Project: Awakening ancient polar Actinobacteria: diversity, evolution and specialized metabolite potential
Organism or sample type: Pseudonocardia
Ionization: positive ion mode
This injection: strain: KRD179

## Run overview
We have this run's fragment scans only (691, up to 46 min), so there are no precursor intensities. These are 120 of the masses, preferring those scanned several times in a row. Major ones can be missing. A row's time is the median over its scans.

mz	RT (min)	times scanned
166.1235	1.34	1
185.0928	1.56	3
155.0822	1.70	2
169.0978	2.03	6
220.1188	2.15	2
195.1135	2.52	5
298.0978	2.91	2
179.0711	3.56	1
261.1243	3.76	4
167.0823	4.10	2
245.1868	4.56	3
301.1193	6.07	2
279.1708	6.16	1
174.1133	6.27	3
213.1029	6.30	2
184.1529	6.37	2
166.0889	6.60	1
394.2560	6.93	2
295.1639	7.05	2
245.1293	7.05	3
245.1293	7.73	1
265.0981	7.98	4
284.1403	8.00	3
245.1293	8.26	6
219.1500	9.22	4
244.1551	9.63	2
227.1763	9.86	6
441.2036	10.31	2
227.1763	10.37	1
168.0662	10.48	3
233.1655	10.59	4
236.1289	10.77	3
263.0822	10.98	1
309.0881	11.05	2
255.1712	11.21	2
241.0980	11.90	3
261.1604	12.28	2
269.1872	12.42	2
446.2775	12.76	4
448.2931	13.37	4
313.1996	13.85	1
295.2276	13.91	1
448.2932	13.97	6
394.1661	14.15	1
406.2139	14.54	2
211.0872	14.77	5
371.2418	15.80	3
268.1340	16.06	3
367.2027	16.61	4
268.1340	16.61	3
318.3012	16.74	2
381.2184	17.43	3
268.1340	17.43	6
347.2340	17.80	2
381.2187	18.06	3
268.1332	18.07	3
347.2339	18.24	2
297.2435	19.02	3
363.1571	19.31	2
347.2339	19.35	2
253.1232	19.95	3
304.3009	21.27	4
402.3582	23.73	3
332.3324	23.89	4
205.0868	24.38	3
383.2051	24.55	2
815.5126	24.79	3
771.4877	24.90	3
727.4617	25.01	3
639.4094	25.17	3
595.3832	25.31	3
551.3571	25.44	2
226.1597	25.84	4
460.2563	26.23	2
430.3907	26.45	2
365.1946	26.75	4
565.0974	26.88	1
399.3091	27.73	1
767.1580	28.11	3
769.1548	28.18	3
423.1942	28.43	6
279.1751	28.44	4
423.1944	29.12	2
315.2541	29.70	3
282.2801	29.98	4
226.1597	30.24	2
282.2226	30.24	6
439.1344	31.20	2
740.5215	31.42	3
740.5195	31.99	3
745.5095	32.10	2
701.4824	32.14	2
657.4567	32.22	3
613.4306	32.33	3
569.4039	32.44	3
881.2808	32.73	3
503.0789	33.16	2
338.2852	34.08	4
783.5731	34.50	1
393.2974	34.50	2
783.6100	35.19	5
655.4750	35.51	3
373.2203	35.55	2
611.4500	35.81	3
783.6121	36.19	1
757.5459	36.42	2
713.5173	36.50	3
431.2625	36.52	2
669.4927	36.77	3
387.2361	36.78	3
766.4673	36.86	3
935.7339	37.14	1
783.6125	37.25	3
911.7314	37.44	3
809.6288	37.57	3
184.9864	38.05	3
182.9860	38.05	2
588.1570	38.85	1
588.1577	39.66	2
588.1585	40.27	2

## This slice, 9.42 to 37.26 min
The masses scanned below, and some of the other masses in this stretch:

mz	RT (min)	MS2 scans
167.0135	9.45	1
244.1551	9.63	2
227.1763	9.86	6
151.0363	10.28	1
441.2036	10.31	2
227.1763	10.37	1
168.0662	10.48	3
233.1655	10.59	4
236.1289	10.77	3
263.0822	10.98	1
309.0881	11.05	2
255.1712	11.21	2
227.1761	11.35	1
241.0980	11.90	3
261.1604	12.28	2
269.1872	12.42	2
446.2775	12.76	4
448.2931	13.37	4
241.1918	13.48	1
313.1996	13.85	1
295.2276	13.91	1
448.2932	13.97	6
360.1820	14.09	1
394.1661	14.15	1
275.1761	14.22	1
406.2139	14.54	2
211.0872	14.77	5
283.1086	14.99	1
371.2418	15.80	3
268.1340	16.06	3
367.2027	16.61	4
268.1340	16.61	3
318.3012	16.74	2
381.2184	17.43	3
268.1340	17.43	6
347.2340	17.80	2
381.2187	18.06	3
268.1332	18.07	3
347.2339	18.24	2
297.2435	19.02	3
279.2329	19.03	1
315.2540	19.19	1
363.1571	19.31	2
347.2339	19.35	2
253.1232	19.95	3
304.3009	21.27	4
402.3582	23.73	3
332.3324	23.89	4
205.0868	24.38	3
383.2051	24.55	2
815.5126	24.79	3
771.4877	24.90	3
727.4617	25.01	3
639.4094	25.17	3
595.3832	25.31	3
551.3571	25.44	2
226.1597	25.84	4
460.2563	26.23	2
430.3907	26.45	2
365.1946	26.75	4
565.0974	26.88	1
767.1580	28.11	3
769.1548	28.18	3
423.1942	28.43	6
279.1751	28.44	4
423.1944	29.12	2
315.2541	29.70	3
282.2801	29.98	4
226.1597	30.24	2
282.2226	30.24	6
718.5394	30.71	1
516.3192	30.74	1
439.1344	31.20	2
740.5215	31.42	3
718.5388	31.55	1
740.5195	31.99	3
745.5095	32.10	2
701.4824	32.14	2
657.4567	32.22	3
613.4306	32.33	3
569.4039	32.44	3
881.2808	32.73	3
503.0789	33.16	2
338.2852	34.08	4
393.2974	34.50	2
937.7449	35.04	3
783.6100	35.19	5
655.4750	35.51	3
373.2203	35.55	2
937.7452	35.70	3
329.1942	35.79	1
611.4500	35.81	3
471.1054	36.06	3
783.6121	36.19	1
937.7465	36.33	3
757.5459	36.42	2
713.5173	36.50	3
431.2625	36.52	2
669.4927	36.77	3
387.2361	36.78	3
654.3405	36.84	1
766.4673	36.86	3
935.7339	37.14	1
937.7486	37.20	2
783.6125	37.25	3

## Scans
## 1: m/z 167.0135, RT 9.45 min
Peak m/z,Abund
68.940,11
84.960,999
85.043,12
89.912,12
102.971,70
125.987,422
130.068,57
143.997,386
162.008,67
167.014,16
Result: Likely inorganic or metal-containing ion.

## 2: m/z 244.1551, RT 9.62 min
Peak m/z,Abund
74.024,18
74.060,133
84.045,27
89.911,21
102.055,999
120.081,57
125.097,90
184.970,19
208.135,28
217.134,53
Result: The ion is C12H22NO4+. Likely class: Carboxylic acids and derivatives.
Fragment ions: 125.097 C8H13O+ | 120.081 C8H10N+ | 102.055 C4H8NO2+ | 74.060 C3H8NO+

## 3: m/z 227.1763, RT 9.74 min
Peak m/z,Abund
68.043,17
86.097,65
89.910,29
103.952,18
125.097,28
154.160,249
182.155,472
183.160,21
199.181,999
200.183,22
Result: Ion C12H23N2O2+, likely [M+H]+ of C12H22N2O2; structure open.
Fragment ions: 199.181 C11H23N2O+ | 182.155 C11H20NO+ | 154.160 C10H20N+ | 86.097 C5H12N+
Structure candidates for C12H22N2O2 [M+H]+, most likely first: Cyclo(L-leucyl-leucyl), CC(C)CC1NC(=O)C(CC(C)C)NC1=O (0.28) | Cyclo-(Leu-Ile), CCC(C)C1N=C(O)C(CC(C)C)N=C1O (0.14) | cyclo(L-isoleucyl-isoleucyl), CCC(C)C1NC(=O)C(C(C)CC)NC1=O (0.07) | something else (0.51)

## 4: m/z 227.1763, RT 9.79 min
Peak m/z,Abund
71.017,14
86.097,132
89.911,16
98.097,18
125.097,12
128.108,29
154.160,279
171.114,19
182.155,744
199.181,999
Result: Ion C12H23N2O2+, likely [M+H]+ of C12H22N2O2; structure open. Likely class: Carboxylic acids and derivatives.
Fragment ions: 199.181 C11H23N2O+ | 182.155 C11H20NO+ | 154.160 C10H20N+ | 86.097 C5H12N+
Structure candidates for C12H22N2O2 [M+H]+, most likely first: Cyclo(L-leucyl-leucyl), CC(C)CC1NC(=O)C(CC(C)C)NC1=O (0.28) | Cyclo-(Leu-Ile), CCC(C)C1N=C(O)C(CC(C)C)N=C1O (0.14) | cyclo(L-isoleucyl-isoleucyl), CCC(C)C1NC(=O)C(C(C)CC)NC1=O (0.07) | something else (0.51)

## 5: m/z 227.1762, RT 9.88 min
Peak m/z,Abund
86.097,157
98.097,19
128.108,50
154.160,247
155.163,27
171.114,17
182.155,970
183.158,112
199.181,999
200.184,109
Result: Ion C12H23N2O2+, likely [M+H]+ of C12H22N2O2; structure open. Likely class: Carboxylic acids and derivatives.
Fragment ions: 199.181 C11H23N2O+ | 182.155 C11H20NO+ | 154.160 C10H20N+ | 128.108 C7H14NO+ | 86.097 C5H12N+
Structure candidates for C12H22N2O2 [M+H]+, most likely first: Cyclo(L-leucyl-leucyl), CC(C)CC1NC(=O)C(CC(C)C)NC1=O (0.28) | Cyclo-(Leu-Ile), CCC(C)C1N=C(O)C(CC(C)C)N=C1O (0.14) | cyclo(L-isoleucyl-isoleucyl), CCC(C)C1NC(=O)C(C(C)CC)NC1=O (0.07) | something else (0.51)

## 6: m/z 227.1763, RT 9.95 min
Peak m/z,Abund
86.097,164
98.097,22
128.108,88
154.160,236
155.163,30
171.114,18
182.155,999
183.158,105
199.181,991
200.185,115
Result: Ion C12H23N2O2+, likely [M+H]+ of C12H22N2O2; structure open. Likely class: Carboxylic acids and derivatives.
Fragment ions: 199.181 C11H23N2O+ | 182.155 C11H20NO+ | 154.160 C10H20N+ | 128.108 C7H14NO+ | 86.097 C5H12N+
Structure candidates for C12H22N2O2 [M+H]+, most likely first: Cyclo(L-leucyl-leucyl), CC(C)CC1NC(=O)C(CC(C)C)NC1=O (0.28) | Cyclo-(Leu-Ile), CCC(C)C1N=C(O)C(CC(C)C)N=C1O (0.14) | cyclo(L-isoleucyl-isoleucyl), CCC(C)C1NC(=O)C(C(C)CC)NC1=O (0.07) | something else (0.51)

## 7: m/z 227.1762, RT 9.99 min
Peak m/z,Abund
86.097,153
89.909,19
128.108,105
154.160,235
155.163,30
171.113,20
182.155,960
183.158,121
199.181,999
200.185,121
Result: Ion C12H23N2O2+, likely [M+H]+ of C12H22N2O2; structure open. Likely class: Carboxylic acids and derivatives.
Fragment ions: 199.181 C11H23N2O+ | 182.155 C11H20NO+ | 154.160 C10H20N+ | 128.108 C7H14NO+ | 86.097 C5H12N+
Structure candidates for C12H22N2O2 [M+H]+, most likely first: Cyclo(L-leucyl-leucyl), CC(C)CC1NC(=O)C(CC(C)C)NC1=O (0.28) | Cyclo-(Leu-Ile), CCC(C)C1N=C(O)C(CC(C)C)N=C1O (0.14) | cyclo(L-isoleucyl-isoleucyl), CCC(C)C1NC(=O)C(C(C)CC)NC1=O (0.07) | something else (0.51)

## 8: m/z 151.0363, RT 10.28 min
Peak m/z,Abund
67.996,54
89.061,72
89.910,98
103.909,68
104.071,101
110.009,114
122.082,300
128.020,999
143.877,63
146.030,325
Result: Not annotated.

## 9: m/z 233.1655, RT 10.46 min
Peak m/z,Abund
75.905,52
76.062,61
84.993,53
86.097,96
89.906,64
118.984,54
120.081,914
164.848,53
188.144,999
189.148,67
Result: The ion is C14H21N2O+. Likely class: Carboxylic acids and derivatives.
Fragment ions: 188.144 C13H18N+ | 120.081 C8H10N+ | 86.097 C5H12N+

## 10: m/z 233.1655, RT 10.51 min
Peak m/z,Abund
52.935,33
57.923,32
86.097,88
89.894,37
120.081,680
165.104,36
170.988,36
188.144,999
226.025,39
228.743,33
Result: The ion is C14H21N2O+.
Fragment ions: 188.144 C13H18N+ | 120.081 C8H10N+ | 86.097 C5H12N+

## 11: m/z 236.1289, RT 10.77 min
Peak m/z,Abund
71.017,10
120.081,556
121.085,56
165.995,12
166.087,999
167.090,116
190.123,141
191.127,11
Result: [M+H]+, C13H17NO3, N(C(=O)CCC)C(Cc1ccccc1)C(=O)O, Phe-C4:0 [level 2].
Fragment ions: 190.123 C12H16NO+ | 166.087 C9H12NO2+ | 120.081 C8H10N+ phenylalanine immonium

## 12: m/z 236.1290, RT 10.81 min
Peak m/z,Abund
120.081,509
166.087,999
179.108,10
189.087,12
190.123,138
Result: Tentative composition C13H18NO3+. Likely class: Carboxylic acids and derivatives.
Fragment ions: 190.123 C12H16NO+ | 166.087 C9H12NO2+ | 120.081 C8H10N+
Structure candidates for C13H17NO3 [M+H]+, most likely first: 2-(2-methylpropanoylamino)-3-phenylpropanoic acid, CC(C)C(=O)NC(Cc1ccccc1)C(=O)O (0.29) | Phe-C4:0, CCCC(=O)NC(Cc1ccccc1)C(=O)O (0.16) | something else (0.55)

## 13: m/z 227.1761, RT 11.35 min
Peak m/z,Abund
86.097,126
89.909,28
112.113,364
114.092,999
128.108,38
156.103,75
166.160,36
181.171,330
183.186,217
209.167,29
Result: Tentative composition C12H23N2O2+. Likely class: Carboxylic acids and derivatives.
Fragment ions: 183.186 C11H23N2+ | 181.171 C11H21N2+ | 156.103 C8H14NO2+ | 114.092 C6H12NO+ | 112.113 C7H14N+ | 86.097 C5H12N+

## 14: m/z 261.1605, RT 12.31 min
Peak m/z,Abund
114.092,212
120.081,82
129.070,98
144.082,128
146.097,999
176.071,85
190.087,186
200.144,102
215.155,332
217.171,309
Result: Formula only (level 4): ion C15H21N2O2+; adduct uncertain.
Fragment ions: 217.171 C14H21N2+ | 215.155 C14H19N2+ | 200.144 C14H18N+ | 190.087 C11H12NO2+ | 176.071 C10H10NO2+ | 146.097 C10H12N+ | 144.082 C10H10N+ | 129.070 C10H9+ | 120.081 C8H10N+ | 114.092 C6H12NO+

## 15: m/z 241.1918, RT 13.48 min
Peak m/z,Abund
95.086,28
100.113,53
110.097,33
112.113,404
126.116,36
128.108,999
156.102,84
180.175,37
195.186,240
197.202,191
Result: The ion is best explained as C13H25N2O2+.
Fragment ions: 197.202 C12H25N2+ | 195.186 C12H23N2+ | 156.102 C8H14NO2+ | 128.108 C7H14NO+ | 112.113 C7H14N+ | 100.113 C6H14N+

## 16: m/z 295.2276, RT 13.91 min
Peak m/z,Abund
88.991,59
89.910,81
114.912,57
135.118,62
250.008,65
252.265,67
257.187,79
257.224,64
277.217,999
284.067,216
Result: Ion C18H31O3+, likely [M+H]+ of C18H30O3; structure open.
Fragment ions: 277.217 C18H29O2+
Structure candidates for C18H30O3 [M+H]+, most likely first: OPC-8, CCC=CCC1C(=O)CCC1CCCCCCCC(=O)O (0.34) | something else (0.66)

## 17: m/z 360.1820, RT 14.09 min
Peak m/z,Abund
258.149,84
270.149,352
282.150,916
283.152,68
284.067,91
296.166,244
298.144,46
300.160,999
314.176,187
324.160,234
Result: Ion C20H26NO5+, likely [M+H]+ of C20H25NO5; structure open.
Fragment ions: 324.160 C20H22NO3+ | 314.176 C19H24NO3+ | 300.160 C18H22NO3+ | 298.144 C18H20NO3+ | 296.166 C19H22NO2+ | 282.150 C18H20NO2+ | 270.149 C17H20NO2+ | 258.149 C16H20NO2+

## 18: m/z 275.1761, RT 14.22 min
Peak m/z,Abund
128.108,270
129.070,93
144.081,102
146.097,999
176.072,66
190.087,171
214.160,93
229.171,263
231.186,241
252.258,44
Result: Tentative composition C16H23N2O2+. Another ion of the same compound would help confirm this.
Fragment ions: 231.186 C15H23N2+ | 229.171 C15H21N2+ | 214.160 C15H20N+ | 190.087 C11H12NO2+ | 176.072 C10H10NO2+ | 146.097 C10H12N+ | 144.081 C10H10N+ | 129.070 C10H9+ | 128.108 C7H14NO+

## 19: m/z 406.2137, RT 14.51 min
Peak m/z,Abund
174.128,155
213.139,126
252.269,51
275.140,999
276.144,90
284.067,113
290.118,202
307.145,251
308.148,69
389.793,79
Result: Ion C24H28N3O3+, likely [M+H]+ of C24H27N3O3; structure open.
Fragment ions: 307.145 C19H19N2O2+ | 290.118 C19H16NO2+ | 275.140 C15H19N2O3+ | 213.139 C14H17N2+ | 174.128 C12H16N+
Structure candidates for C24H27N3O3 [M+H]+, most likely first: CC(C)C(NC(=O)C1Cc2c([nH]c3ccccc23)C(Cc2ccccc2)N1)C(=O)O (in silico) (0.16) | CC(C)C1NC(C(=O)NC(Cc2ccccc2)C(=O)O)Cc2c1[nH]c1ccccc21 (in silico) (0.03) | something else (0.81)

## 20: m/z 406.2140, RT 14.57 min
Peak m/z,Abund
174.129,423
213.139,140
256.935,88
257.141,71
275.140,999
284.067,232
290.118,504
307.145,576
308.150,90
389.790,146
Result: Ion C24H28N3O3+, likely [M+H]+ of C24H27N3O3; structure open.
Fragment ions: 307.145 C19H19N2O2+ | 290.118 C19H16NO2+ | 275.140 C15H19N2O3+ | 213.139 C14H17N2+ | 174.129 C12H16N+
Structure candidates for C24H27N3O3 [M+H]+, most likely first: CC(C)C(NC(=O)C1Cc2c([nH]c3ccccc23)C(Cc2ccccc2)N1)C(=O)O (in silico) (0.16) | CC(C)C1NC(C(=O)NC(Cc2ccccc2)C(=O)O)Cc2c1[nH]c1ccccc21 (in silico) (0.03) | something else (0.81)

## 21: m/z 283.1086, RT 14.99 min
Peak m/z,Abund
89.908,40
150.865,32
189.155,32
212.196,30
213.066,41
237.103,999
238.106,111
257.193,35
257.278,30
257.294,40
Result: Ranked ion formulas (unconfirmed): C16H15N2O3+ 0.39. Losses from the precursor: CH2O2 to 237.103.

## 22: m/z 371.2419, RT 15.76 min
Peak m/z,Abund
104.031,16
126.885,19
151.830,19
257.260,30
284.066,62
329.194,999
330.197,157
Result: Ion C18H36NaO6+, likely [M+Na]+ of C18H36O6; structure open.
Fragment ions: 329.194 C15H30NaO6+

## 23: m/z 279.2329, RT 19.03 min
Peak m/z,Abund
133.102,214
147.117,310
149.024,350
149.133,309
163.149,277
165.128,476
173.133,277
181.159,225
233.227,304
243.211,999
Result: The ion is C18H31O2+.
Fragment ions: 243.211 C18H27+ | 233.227 C17H29+ | 181.159 C12H21O+ | 165.128 C11H17O+ | 163.149 C12H19+ | 149.133 C11H17+ | 147.117 C11H15+ | 133.102 C10H13+

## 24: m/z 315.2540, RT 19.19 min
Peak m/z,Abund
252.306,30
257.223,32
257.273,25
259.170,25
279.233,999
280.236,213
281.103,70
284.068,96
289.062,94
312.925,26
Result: Tentative composition C18H35O4+. Another ion of the same compound would help confirm this.
Fragment ions: 279.233 C18H31O2+

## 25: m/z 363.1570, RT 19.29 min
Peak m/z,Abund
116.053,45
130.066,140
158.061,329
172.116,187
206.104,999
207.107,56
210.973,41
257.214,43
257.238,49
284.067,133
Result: Tentative composition C19H27N2OS2+.
Fragment ions: 206.104 C9H20NS2+ | 172.116 C9H18NS+ | 158.061 C10H8NO+ | 130.066 C9H8N+ | 116.053 C5H10NS+
Structure candidates for C19H26N2OS2 [M+H]+, most likely first: (8-hydroxyquinolin-7-yl)methyl N,N-dibutylcarbamodithioate, CCCCN(CCCC)C(=S)SCc1ccc2cccnc2c1O (0.49) | something else (0.51)

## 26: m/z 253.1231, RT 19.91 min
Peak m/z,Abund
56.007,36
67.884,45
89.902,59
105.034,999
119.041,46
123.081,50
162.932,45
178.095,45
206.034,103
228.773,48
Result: Tentative composition C17H17O2+.
Fragment ions: 123.081 C8H11O+ | 105.034 C7H5O+
Structure candidates for C17H16O2 [M+H]+, most likely first: 2,2-dimethyl-1,3-diphenylpropane-1,3-dione, CC(C)(C(=O)c1ccccc1)C(=O)c1ccccc1 (0.12) | something else (0.88)

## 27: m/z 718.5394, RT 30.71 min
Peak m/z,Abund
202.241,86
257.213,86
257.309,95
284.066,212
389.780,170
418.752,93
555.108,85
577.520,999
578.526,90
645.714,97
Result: PE 34:1, C39H76NO8P, [M+H]+; phosphatidylethanolamine by its class-specific fragments.
Fragment ions: 577.520 C37H69O4+

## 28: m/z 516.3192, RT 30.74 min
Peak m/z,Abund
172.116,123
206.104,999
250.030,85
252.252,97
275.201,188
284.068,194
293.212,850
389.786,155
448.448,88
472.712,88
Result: Tentative composition C26H46NO9+.

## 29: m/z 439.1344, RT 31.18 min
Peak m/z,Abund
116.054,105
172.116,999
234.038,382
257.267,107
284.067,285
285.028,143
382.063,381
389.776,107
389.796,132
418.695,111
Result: Ranked ion formulas (unconfirmed): C23H23N2O5S+ 0.11.

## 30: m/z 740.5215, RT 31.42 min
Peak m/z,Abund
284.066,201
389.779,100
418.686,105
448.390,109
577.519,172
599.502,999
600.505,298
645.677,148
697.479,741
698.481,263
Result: A weak lead: PE 34:1, C39H76NO8P, [M+Na]+.
Fragment ions: 697.479 C37H71NaO8P+ | 599.502 C37H68NaO4+

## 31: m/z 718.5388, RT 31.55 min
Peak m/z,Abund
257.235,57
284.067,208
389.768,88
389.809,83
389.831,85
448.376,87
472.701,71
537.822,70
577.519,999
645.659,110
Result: phosphatidylethanolamine; PE 34:1; C39H76NO8P; [M+H]+.
Fragment ions: 577.519 C37H69O4+

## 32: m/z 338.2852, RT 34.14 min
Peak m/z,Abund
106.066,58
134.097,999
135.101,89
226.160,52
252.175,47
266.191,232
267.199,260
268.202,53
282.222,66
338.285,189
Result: The ion is C24H36N+. Likely class: Benzene and substituted derivatives.
Fragment ions: 338.285 C24H36N+ (precursor) | 282.222 C20H28N+ | 267.199 C19H25N+• | 266.191 C19H24N+ | 252.175 C18H22N+ | 226.160 C16H20N+ | 134.097 C9H12N+ | 106.066 C7H8N+

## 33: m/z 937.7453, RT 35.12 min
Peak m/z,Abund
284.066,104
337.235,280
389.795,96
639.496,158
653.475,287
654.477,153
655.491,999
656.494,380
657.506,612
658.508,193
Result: Tentative composition C57H102NaO8+.
Fragment ions: 657.506 C39H70NaO6+ | 655.491 C39H68NaO6+ | 653.475 C39H66NaO6+ | 639.496 C39H68NaO5+ | 337.235 C18H34NaO4+

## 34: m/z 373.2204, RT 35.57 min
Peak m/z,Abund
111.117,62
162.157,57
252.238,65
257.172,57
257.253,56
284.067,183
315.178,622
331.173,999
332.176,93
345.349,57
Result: Losses from the precursor: C3H6 to 331.173. Low-mass fragments fit 111.117 C8H15+.

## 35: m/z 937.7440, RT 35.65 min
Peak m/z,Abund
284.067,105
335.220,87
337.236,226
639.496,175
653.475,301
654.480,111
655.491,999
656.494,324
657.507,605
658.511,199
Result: Tentative composition C57H100NaO8+.

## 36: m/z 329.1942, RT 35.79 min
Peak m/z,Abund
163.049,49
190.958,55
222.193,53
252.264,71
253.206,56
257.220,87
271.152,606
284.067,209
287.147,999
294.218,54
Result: Losses from the precursor: C3H6 to 287.147.

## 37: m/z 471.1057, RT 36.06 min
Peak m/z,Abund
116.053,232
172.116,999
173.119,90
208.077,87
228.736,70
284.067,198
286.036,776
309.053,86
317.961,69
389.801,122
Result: Ranked ion formulas (unconfirmed): C23H23N2O5S2+ 0.20.

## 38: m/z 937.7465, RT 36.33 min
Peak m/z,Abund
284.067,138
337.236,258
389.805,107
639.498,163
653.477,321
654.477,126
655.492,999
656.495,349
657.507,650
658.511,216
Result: Tentative composition C57H102NaO8+.
Fragment ions: 657.507 C39H70NaO6+ | 653.477 C39H66NaO6+ | 337.236 C18H34NaO4+

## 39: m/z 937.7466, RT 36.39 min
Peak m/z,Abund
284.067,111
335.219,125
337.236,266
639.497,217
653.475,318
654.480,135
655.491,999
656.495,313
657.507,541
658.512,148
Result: Tentative composition C57H102NaO8+.
Fragment ions: 657.507 C39H70NaO6+ | 655.491 C39H68NaO6+ | 653.475 C39H66NaO6+ | 639.497 C39H68NaO5+ | 337.236 C18H34NaO4+ | 335.219 C18H32NaO4+

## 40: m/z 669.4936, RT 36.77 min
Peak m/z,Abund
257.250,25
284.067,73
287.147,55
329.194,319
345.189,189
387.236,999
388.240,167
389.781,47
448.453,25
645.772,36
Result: No confident match or formula.

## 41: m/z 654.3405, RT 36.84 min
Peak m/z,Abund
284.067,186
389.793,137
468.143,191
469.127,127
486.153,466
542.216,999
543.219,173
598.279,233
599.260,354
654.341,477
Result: Ion C36H44N7O5+, likely [M+H]+ of C36H43N7O5; structure open. Likely class: Benzene and substituted derivatives.
Fragment ions: 654.341 C36H44N7O5+ (precursor) | 598.279 C32H36N7O5+ | 542.216 C28H28N7O5+ | 486.153 C24H20N7O5+ | 469.127 C24H17N6O5+ | 468.143 C24H18N7O4+
Structure candidates for C36H43N7O5 [M+H]+, most likely first: CCCCC(CC)COC(=O)c1ccc(Nc2nc(Nc3ccc(C(=O)O)cc3)nc(Nc3ccc(C(=O)NC(C)(C)C)cc3)n2)cc1 (in silico) (0.21) | something else (0.79)

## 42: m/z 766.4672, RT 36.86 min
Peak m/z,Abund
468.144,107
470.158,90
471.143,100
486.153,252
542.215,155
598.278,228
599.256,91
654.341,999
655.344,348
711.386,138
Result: [M+H]+ of C44H59N7O5: Iscotrizinol, CCCCC(CC)COC(=O)c1ccc(Nc2nc(Nc3ccc(C(=O)NC(C)(C)C)cc3)nc(Nc3ccc(C(=O)OCC(CC)CCCC)cc3)n2)cc1, or an isomer much like it. Likely class: Benzene and substituted derivatives.
Fragment ions: 654.341 C36H44N7O5+ | 598.278 C32H36N7O5+ | 542.215 C28H28N7O5+ | 486.153 C24H20N7O5+ | 471.143 C24H19N6O5+ | 470.158 C24H20N7O4+ | 468.144 C24H18N7O4+
Structure candidates for C44H59N7O5 [M+H]+, most likely first: Iscotrizinol, CCCCC(CC)COC(=O)c1ccc(Nc2nc(Nc3ccc(C(=O)NC(C)(C)C)cc3)nc(Nc3ccc(C(=O)OCC(CC)CCCC)cc3)n2)cc1 (0.45) | CCCCC(CC)COC(=O)c1cccc(Nc2nc(Nc3cccc(C(=O)NC(C)(C)C)c3)nc(Nc3cccc(C(=O)OCC(CC)CCCC)c3)n2)c1 (in silico) (0.04) | something else (0.51)

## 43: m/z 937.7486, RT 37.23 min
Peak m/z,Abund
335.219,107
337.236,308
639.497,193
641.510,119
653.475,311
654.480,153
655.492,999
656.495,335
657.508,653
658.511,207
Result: Tentative composition C57H102NaO8+.
Fragment ions: 653.475 C39H66NaO6+ | 641.510 C39H70NaO5+ | 337.236 C18H34NaO4+ | 335.219 C18H32NaO4+

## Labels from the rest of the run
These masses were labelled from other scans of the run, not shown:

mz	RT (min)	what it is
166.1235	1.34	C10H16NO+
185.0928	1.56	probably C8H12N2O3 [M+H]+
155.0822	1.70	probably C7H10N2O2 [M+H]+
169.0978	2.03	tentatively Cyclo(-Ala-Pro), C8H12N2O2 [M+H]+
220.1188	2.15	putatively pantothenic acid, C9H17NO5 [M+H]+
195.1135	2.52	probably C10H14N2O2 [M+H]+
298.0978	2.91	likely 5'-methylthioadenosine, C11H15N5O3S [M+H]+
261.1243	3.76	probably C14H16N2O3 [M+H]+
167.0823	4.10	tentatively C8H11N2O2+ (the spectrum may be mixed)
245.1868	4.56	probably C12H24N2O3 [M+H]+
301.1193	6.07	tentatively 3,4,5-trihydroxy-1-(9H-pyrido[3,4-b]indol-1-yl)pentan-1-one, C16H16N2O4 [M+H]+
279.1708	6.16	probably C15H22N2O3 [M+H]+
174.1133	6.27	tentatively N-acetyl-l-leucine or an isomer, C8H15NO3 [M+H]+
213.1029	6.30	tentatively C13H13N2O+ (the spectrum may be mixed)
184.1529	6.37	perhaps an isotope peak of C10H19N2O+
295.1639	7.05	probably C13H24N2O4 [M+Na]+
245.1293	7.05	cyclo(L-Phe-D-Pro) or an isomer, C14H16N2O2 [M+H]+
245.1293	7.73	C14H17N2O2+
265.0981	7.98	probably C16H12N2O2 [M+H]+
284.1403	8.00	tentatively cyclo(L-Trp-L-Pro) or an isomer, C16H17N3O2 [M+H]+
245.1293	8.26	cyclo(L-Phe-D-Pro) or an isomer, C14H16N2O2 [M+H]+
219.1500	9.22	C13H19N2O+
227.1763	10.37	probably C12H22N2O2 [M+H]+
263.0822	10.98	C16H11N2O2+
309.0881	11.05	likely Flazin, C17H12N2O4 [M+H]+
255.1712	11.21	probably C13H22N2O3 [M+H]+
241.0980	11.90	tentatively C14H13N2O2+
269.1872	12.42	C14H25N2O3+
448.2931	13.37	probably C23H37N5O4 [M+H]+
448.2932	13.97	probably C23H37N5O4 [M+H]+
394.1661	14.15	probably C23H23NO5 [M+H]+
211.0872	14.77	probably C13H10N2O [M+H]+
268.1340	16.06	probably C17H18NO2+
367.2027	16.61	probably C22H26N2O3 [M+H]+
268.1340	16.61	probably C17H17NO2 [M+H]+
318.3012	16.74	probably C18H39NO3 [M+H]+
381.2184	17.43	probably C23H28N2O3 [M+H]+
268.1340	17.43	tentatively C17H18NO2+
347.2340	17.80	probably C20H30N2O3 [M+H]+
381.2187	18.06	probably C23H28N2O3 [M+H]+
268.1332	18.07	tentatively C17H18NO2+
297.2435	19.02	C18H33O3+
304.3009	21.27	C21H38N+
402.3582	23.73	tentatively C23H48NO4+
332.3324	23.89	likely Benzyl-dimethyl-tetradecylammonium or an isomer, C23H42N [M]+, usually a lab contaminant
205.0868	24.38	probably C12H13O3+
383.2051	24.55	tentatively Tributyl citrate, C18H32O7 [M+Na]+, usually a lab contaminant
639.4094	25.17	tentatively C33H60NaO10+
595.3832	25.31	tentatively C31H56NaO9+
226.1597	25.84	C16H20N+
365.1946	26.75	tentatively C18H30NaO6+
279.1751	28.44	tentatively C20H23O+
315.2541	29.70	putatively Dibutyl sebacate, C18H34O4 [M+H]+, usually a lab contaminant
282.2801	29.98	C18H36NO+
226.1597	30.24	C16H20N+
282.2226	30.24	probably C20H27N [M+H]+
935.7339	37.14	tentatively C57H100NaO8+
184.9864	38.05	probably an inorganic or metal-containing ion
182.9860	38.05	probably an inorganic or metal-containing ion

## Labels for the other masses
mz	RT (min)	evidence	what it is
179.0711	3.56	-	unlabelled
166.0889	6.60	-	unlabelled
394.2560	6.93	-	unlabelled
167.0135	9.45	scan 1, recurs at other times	probably an inorganic or metal-containing ion (perhaps background, or a peak's tail)
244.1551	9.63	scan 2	C12H22NO4+
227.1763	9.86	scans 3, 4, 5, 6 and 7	probably C12H22N2O2 [M+H]+
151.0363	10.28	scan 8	unlabelled
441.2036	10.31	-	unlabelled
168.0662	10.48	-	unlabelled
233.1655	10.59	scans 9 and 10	C14H21N2O+
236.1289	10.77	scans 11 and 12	putatively Phe-C4:0, C13H17NO3 [M+H]+
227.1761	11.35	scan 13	tentatively C12H23N2O2+
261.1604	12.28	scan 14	C15H21N2O2+
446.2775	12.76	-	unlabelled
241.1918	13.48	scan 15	C13H25N2O2+
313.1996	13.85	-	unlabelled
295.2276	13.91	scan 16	probably C18H30O3 [M+H]+
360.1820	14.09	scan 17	probably C20H25NO5 [M+H]+
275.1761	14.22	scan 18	tentatively C16H23N2O2+
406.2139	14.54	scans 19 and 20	probably C24H27N3O3 [M+H]+
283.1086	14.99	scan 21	unlabelled
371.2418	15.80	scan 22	probably C18H36O6 [M+Na]+
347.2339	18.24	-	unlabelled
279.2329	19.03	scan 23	C18H31O2+
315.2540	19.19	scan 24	tentatively C18H35O4+
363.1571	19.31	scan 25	tentatively C19H27N2OS2+
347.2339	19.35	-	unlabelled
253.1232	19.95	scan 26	tentatively C17H17O2+
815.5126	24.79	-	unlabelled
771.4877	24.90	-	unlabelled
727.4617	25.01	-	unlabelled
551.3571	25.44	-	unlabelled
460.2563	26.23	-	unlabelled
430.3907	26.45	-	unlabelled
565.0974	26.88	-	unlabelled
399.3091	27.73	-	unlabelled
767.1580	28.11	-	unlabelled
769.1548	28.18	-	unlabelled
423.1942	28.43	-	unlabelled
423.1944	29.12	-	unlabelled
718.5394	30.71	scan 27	PE 34:1, C39H76NO8P [M+H]+
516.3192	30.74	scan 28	tentatively C26H46NO9+
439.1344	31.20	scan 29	unlabelled
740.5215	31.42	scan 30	tentatively PE 34:1, C39H76NO8P [M+Na]+
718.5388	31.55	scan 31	PE 34:1, C39H76NO8P [M+H]+
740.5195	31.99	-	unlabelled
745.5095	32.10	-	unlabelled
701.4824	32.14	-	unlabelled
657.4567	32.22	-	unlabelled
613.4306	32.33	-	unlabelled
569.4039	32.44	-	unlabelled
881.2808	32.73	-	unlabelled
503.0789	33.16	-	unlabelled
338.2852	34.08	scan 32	C24H36N+
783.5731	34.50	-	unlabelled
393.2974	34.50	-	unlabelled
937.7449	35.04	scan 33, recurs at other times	tentatively C57H102NaO8+ (perhaps background, or a peak's tail)
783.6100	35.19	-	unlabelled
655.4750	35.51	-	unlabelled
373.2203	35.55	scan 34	unlabelled
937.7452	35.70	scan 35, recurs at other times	perhaps an isotope peak of C57H100NaO8+ (perhaps background, or a peak's tail)
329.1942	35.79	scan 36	unlabelled
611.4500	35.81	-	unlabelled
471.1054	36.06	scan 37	unlabelled
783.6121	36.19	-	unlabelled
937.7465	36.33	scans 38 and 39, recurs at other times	tentatively C57H102NaO8+ (perhaps background, or a peak's tail)
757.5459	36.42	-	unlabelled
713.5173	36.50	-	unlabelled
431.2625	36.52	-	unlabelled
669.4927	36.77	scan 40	unlabelled
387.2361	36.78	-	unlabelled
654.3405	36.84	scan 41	probably C36H43N7O5 [M+H]+
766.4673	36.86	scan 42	Iscotrizinol or an isomer, C44H59N7O5 [M+H]+, usually a lab contaminant
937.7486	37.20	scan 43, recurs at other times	tentatively C57H102NaO8+ (perhaps background, or a peak's tail)
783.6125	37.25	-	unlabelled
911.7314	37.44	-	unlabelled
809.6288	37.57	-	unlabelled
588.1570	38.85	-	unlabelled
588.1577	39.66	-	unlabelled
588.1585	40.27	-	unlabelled